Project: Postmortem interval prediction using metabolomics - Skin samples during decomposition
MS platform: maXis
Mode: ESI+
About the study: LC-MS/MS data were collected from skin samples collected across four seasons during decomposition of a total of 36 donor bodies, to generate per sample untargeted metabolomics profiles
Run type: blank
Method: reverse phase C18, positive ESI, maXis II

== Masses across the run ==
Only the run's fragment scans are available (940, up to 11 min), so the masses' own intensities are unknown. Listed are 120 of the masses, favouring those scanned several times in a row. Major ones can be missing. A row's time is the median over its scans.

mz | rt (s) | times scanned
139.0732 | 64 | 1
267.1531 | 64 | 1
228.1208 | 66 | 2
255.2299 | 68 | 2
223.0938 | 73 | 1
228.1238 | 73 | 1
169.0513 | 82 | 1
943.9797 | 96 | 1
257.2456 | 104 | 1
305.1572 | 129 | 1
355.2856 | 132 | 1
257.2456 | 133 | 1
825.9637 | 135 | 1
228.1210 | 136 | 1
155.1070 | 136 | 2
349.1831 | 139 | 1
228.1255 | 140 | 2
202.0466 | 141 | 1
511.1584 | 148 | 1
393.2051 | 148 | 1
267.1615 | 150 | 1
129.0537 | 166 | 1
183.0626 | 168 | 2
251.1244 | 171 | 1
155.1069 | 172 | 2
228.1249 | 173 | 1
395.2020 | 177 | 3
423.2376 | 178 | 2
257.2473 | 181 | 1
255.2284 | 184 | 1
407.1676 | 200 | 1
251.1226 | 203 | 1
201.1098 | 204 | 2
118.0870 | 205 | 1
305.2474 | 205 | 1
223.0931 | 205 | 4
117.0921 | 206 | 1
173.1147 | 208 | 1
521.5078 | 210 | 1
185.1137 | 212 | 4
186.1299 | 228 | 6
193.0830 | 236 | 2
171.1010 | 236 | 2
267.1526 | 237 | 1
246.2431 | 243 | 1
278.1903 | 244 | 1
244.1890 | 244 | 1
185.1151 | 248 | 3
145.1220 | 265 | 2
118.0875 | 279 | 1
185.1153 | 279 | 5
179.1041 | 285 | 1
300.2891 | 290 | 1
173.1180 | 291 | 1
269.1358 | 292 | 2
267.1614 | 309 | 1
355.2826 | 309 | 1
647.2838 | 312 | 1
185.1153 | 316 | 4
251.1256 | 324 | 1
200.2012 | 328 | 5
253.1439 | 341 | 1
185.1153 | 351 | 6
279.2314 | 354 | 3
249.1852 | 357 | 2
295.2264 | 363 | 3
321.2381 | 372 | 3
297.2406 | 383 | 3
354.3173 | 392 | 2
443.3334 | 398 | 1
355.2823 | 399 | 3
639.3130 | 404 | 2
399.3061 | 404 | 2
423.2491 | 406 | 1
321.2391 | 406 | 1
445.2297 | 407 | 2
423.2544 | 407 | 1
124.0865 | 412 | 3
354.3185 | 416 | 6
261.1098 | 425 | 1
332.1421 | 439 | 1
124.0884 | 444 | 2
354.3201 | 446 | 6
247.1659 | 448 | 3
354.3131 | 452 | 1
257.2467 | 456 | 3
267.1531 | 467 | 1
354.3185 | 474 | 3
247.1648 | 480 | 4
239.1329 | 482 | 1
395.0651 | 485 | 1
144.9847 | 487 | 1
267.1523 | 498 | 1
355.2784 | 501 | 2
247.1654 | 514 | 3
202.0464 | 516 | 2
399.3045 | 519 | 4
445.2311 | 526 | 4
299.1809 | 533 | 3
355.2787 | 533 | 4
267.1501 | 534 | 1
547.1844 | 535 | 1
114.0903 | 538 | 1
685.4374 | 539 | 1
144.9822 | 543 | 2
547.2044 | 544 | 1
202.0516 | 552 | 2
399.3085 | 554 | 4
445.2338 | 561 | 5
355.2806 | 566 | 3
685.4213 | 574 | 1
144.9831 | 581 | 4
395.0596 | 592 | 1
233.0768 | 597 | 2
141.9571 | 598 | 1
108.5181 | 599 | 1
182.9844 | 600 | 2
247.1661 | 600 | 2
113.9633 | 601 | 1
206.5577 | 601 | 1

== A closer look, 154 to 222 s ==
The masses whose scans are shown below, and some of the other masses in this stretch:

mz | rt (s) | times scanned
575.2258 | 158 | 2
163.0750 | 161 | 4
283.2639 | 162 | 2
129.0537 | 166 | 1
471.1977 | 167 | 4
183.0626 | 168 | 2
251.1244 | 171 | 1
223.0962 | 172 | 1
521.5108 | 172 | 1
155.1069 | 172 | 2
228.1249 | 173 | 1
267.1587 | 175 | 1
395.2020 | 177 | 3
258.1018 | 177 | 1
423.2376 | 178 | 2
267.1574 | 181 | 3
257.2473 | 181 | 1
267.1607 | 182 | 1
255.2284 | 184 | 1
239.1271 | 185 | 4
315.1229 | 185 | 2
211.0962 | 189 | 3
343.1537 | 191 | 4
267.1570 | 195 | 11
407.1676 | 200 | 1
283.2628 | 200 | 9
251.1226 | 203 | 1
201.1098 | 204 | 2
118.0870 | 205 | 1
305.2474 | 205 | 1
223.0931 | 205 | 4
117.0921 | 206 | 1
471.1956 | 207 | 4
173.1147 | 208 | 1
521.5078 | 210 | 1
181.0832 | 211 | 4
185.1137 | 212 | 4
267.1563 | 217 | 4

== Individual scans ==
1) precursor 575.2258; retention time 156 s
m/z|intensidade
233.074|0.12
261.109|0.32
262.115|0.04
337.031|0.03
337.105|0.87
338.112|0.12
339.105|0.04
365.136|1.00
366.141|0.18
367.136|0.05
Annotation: Ion C31H36NaO9+, likely [M+Na]+ of C31H36O9; structure open.
Fragment ions: 261.109 C13H18NaO4+

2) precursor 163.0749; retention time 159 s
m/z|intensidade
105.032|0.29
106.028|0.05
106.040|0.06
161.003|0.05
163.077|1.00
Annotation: Ion C10H11O2+, likely [M+H]+ of C10H10O2; structure open.
Candidates for C10H10O2 [M+H]+, with the chance of each: Benzoylacetone, CC(=O)CC(=O)c1ccccc1, p=30%; Allyl benzoate, C=CCOC(=O)c1ccccc1, p=12%; 5-ethoxy-2-benzofuran, CCOc1ccc2cocc2c1, p=7%; not listed, p=51%
Fragment ions: 105.032 C7H5O+ loss of C3H6O; 163.077 precursor

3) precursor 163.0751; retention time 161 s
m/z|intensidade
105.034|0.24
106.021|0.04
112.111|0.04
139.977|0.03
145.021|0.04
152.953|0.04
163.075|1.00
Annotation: Ion C10H11O2+, likely [M+H]+ of C10H10O2; structure open.
Fragment ions: 105.034 C7H5O+ loss of C3H6O; 163.075 precursor

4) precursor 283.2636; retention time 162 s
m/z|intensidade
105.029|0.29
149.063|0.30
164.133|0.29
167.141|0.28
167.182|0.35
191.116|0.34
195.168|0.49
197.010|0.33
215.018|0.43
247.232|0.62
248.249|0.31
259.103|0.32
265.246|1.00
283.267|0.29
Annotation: The ion is C18H35O2+. This scan alone may not settle the call. Some main peaks are unassigned, so the spectrum may be mixed.

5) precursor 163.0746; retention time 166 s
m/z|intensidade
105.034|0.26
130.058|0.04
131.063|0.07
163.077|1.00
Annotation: Ion C10H11O2+, likely [M+H]+ of C10H10O2; structure open.
Candidates for C10H10O2 [M+H]+, with the chance of each: Allyl benzoate, C=CCOC(=O)c1ccccc1, p=25%; Benzoylacetone, CC(=O)CC(=O)c1ccccc1, p=11%; 1-(7-methoxycyclohepta-1,3,4,6-tetraen-1-yl)ethanone, COC1=CC=C=CC=C1C(C)=O, p=7%; not listed, p=57%
Fragment ions: 105.034 C7H5O+ loss of C3H6O; 163.077 precursor

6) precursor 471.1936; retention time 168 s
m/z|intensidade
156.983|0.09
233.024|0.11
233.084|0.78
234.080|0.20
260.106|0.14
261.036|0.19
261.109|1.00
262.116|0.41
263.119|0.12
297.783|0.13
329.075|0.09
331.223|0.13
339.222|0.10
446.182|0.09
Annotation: Ion C24H32NaO8+, likely [M+Na]+ of C24H32O8; structure open. This scan alone may not settle the call.
Fragment ions: 261.036 C11H10NaO6+; 261.109 C13H18NaO4+

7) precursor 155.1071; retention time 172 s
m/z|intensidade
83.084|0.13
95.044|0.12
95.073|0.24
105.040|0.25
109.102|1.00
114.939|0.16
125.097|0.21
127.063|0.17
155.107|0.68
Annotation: Ion C9H15O2+, likely [M+H]+ of C9H14O2; structure open. This scan alone may not settle the call.
Candidates for C9H14O2 [M+H]+, with the chance of each: 2-nonen-4-olide, CCCCCC1C=CC(=O)O1, p=35%; 2-butan-2-yl-2,3-dihydropyran-6-one, CCC(C)C1CC=CC(=O)O1, p=4%; not listed, p=61%
Fragment ions: 83.084 C6H11+ loss of C3H4O2; 109.102 C8H13+ loss of CH2O2; 125.097 C8H13O+ loss of CH2O; 155.107 precursor

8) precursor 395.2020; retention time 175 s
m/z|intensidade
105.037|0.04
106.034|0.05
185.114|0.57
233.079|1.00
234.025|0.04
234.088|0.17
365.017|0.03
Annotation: Best ion formula, uncertain: C19H32NaO7+. Another ion of the same compound would help confirm this.
Fragment ions: 185.114 C8H18NaO3+; 233.079 C11H14NaO4+ loss of C8H18O3

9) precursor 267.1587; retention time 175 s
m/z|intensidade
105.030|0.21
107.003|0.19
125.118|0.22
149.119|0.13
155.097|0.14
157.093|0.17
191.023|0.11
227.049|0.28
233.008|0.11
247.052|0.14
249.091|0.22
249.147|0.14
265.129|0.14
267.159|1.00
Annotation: Best ion formula, uncertain: C15H23O4+. This scan alone may not settle the call. Some main peaks are unassigned, so the spectrum may be mixed.

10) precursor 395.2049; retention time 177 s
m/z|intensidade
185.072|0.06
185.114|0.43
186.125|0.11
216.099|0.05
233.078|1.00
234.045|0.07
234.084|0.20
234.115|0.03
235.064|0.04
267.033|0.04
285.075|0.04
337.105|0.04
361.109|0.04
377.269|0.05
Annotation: Best ion formula, uncertain: C19H32NaO7+. Another ion of the same compound would help confirm this.
Fragment ions: 185.114 C8H18NaO3+; 233.078 C11H14NaO4+ loss of C8H18O3

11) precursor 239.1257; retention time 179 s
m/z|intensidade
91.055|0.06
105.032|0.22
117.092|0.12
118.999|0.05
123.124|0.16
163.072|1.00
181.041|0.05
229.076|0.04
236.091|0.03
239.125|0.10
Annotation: The ion is C13H19O4+. This scan alone may not settle the call. Some main peaks are unassigned, so the spectrum may be mixed.

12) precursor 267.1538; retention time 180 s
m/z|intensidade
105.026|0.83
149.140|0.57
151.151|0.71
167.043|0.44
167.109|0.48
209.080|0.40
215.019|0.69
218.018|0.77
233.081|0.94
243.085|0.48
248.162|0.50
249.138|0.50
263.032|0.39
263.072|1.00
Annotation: Best ion formula, uncertain: C13H24NaO4+. This scan alone may not settle the call.

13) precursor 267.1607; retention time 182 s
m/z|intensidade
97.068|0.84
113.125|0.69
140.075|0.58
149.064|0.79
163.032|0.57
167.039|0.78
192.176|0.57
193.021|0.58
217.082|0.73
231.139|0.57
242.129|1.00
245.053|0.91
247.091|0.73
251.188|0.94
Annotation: Best ion formula, uncertain: C15H23O4+. This scan alone may not settle the call.

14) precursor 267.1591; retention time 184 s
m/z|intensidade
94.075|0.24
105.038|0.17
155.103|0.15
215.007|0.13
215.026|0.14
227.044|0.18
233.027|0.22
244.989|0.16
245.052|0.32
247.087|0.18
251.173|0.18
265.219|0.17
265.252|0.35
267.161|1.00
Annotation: Best ion formula, uncertain: C15H23O4+. This scan alone may not settle the call. Some main peaks are unassigned, so the spectrum may be mixed.

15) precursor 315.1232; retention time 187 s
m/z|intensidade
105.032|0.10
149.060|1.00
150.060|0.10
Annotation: Likely Diethylene glycol dibenzoate, O=C(OCCOCCOC(=O)c1ccccc1)c1ccccc1 (C18H18O5, [M+H]+).
Candidates for C18H18O5 [M+H]+, with the chance of each: Diethylene glycol dibenzoate, O=C(OCCOCCOC(=O)c1ccccc1)c1ccccc1, p=84%; not listed, p=16%
Fragment ions: 105.032 C7H5O+ benzoyl; 149.060 C9H9O2+ (piece *CCOC(=O)c1ccccc1)

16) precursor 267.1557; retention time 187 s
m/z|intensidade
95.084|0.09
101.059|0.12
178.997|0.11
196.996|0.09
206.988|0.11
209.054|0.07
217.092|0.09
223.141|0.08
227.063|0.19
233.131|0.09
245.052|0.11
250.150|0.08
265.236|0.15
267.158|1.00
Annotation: Best ion formula, uncertain: C15H23O4+. This scan alone may not settle the call.

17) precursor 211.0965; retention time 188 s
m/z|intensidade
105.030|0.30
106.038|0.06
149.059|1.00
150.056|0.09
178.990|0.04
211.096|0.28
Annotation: Likely 2-(2-Hydroxyethoxy)ethyl benzoate, O=C(OCCOCCO)c1ccccc1 (C11H14O4, [M+H]+). Likely class: Benzene and substituted derivatives. This scan alone may not settle the call.
Candidates for C11H14O4 [M+H]+, with the chance of each: 2-(2-Hydroxyethoxy)ethyl benzoate, O=C(OCCOCCO)c1ccccc1, p=77%; not listed, p=23%
Fragment ions: 149.059 C9H9O2+ (piece *CCOC(=O)c1ccccc1); 211.096 precursor

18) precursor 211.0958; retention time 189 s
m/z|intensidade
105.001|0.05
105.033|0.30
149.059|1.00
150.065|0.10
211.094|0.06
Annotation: Likely 2-(2-Hydroxyethoxy)ethyl benzoate, O=C(OCCOCCO)c1ccccc1 (C11H14O4, [M+H]+). Likely class: Benzene and substituted derivatives. This scan alone may not settle the call.
Candidates for C11H14O4 [M+H]+, with the chance of each: 2-(2-Hydroxyethoxy)ethyl benzoate, O=C(OCCOCCO)c1ccccc1, p=76%; not listed, p=24%
Fragment ions: 105.033 C7H5O+ benzoyl; 149.059 C9H9O2+ (piece *CCOC(=O)c1ccccc1)

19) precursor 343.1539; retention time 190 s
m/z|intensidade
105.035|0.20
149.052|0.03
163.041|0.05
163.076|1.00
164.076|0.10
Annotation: Tentatively Di(propylene glycol) dibenzoate, CC(COCC(C)OC(=O)c1ccccc1)OC(=O)c1ccccc1 (C20H22O5, [M+H]+). This scan alone may not settle the call.
Candidates for C20H22O5 [M+H]+, with the chance of each: Di(propylene glycol) dibenzoate, CC(COCC(C)OC(=O)c1ccccc1)OC(=O)c1ccccc1, p=59%; 2-(2-benzoyloxypropoxy)propyl benzoate, CC(COC(=O)c1ccccc1)OCC(C)OC(=O)c1ccccc1, p=12%; not listed, p=29%
Fragment ions: 105.035 C7H5O+; 163.076 C10H11O2+ loss of C10H12O3

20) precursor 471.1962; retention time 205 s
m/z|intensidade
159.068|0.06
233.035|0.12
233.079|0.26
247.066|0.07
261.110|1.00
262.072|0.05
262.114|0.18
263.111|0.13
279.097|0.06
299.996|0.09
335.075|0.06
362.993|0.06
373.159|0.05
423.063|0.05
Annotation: Ion C24H32NaO8+, likely [M+Na]+ of C24H32O8; structure open.
Fragment ions: 279.097 C16H16NaO3+ loss of C8H16O5; 373.159 C19H26NaO6+ loss of C5H6O2

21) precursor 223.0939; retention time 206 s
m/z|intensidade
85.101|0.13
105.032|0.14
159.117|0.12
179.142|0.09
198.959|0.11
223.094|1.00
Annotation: Best ion formula, uncertain: C12H15O4+. This scan alone may not settle the call.

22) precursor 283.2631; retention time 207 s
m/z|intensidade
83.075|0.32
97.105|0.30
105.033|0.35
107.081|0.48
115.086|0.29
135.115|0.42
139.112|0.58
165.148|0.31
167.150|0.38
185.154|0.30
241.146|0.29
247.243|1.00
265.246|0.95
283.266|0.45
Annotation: Best ion formula, uncertain: C18H35O2+. Some main peaks are unassigned, so the spectrum may be mixed.

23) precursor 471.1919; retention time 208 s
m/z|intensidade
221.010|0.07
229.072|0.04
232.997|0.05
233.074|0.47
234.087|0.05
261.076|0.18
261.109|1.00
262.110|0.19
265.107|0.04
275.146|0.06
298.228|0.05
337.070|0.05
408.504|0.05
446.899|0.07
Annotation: Ion C24H32NaO8+, likely [M+Na]+ of C24H32O8; structure open. This scan alone may not settle the call.
Fragment ions: 229.072 C10H13O6+; 261.109 C13H18NaO4+

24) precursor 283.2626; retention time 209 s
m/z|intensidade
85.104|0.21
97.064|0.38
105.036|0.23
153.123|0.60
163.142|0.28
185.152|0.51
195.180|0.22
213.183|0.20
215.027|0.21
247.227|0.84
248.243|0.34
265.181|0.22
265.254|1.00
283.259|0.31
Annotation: The ion is C18H35O2+. Some main peaks are unassigned, so the spectrum may be mixed.

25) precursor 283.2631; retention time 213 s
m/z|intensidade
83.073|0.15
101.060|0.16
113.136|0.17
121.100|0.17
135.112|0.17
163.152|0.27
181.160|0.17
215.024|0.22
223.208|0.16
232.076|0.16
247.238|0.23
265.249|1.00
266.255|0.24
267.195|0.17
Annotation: Best ion formula, uncertain: C18H35O2+. Some main peaks are unassigned, so the spectrum may be mixed.

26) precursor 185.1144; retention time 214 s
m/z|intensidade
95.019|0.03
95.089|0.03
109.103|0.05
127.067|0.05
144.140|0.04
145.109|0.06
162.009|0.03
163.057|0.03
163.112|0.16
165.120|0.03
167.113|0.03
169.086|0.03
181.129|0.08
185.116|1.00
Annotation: Fragments with one fitting formula: 109.103 C8H13+. No formula scored well. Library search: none.

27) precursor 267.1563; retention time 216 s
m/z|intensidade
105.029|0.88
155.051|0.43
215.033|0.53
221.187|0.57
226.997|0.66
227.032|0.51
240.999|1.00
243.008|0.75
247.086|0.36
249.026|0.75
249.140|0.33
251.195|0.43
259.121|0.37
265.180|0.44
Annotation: The ion is C15H23O4+. This scan alone may not settle the call.

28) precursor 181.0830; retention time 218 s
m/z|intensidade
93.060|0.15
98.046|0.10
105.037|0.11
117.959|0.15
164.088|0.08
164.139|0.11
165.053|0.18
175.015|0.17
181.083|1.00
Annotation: Best ion formula, uncertain: C6H9N6O+. This scan alone may not settle the call.

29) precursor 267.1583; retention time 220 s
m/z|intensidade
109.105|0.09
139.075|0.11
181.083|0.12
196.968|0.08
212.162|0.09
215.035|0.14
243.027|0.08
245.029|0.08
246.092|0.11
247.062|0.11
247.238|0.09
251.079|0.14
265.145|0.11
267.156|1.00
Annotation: Best ion formula, uncertain: C15H23O4+. This scan alone may not settle the call.

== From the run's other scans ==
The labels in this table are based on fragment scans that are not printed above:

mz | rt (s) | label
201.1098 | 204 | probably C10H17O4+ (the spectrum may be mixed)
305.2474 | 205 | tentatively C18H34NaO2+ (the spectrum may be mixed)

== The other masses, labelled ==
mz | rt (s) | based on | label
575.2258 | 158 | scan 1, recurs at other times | probably C31H36O9 [M+Na]+ (perhaps background, or a peak's tail)
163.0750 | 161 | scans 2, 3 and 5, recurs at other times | probably C10H10O2 [M+H]+ (perhaps background, or a peak's tail)
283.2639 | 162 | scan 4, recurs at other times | probably C18H35O2+ (the spectrum may be mixed) (perhaps background, or a peak's tail)
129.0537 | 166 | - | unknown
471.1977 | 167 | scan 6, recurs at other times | probably C24H32O8 [M+Na]+ (perhaps background, or a peak's tail)
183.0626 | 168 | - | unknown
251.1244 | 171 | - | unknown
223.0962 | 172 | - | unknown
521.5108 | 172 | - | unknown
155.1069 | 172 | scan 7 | probably C9H14O2 [M+H]+
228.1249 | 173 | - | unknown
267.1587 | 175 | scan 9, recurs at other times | tentatively C15H23O4+ (the spectrum may be mixed) (perhaps background, or a peak's tail)
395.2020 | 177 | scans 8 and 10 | tentatively C19H32NaO7+
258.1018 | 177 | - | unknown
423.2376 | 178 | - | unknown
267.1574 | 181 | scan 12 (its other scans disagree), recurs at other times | tentatively C13H24NaO4+ (perhaps background, or a peak's tail)
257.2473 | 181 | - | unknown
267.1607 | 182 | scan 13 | tentatively C15H23O4+
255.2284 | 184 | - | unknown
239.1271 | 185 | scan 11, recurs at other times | probably C13H19O4+ (the spectrum may be mixed) (perhaps background, or a peak's tail)
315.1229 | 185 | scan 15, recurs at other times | likely Diethylene glycol dibenzoate, C18H18O5 [M+H]+, usually a lab contaminant (perhaps background, or a peak's tail)
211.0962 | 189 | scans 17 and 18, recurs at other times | likely 2-(2-Hydroxyethoxy)ethyl benzoate, C11H14O4 [M+H]+, usually a lab contaminant (perhaps background, or a peak's tail)
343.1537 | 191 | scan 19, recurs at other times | tentatively Di(propylene glycol) dibenzoate, C20H22O5 [M+H]+, usually a lab contaminant (perhaps background, or a peak's tail)
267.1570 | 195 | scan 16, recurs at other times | tentatively C15H23O4+ (perhaps background, or a peak's tail)
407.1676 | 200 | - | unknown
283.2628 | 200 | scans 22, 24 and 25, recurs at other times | tentatively C18H35O2+ (the spectrum may be mixed) (perhaps background, or a peak's tail)
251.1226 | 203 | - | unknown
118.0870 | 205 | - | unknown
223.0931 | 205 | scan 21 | tentatively C12H15O4+
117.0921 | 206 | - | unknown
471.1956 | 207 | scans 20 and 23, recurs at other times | probably C24H32O8 [M+Na]+ (perhaps background, or a peak's tail)
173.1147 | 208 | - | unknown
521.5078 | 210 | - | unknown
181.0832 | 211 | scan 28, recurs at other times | tentatively C6H9N6O+ (perhaps background, or a peak's tail)
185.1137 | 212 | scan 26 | unknown
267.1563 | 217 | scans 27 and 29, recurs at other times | probably C15H23O4+ (perhaps background, or a peak's tail)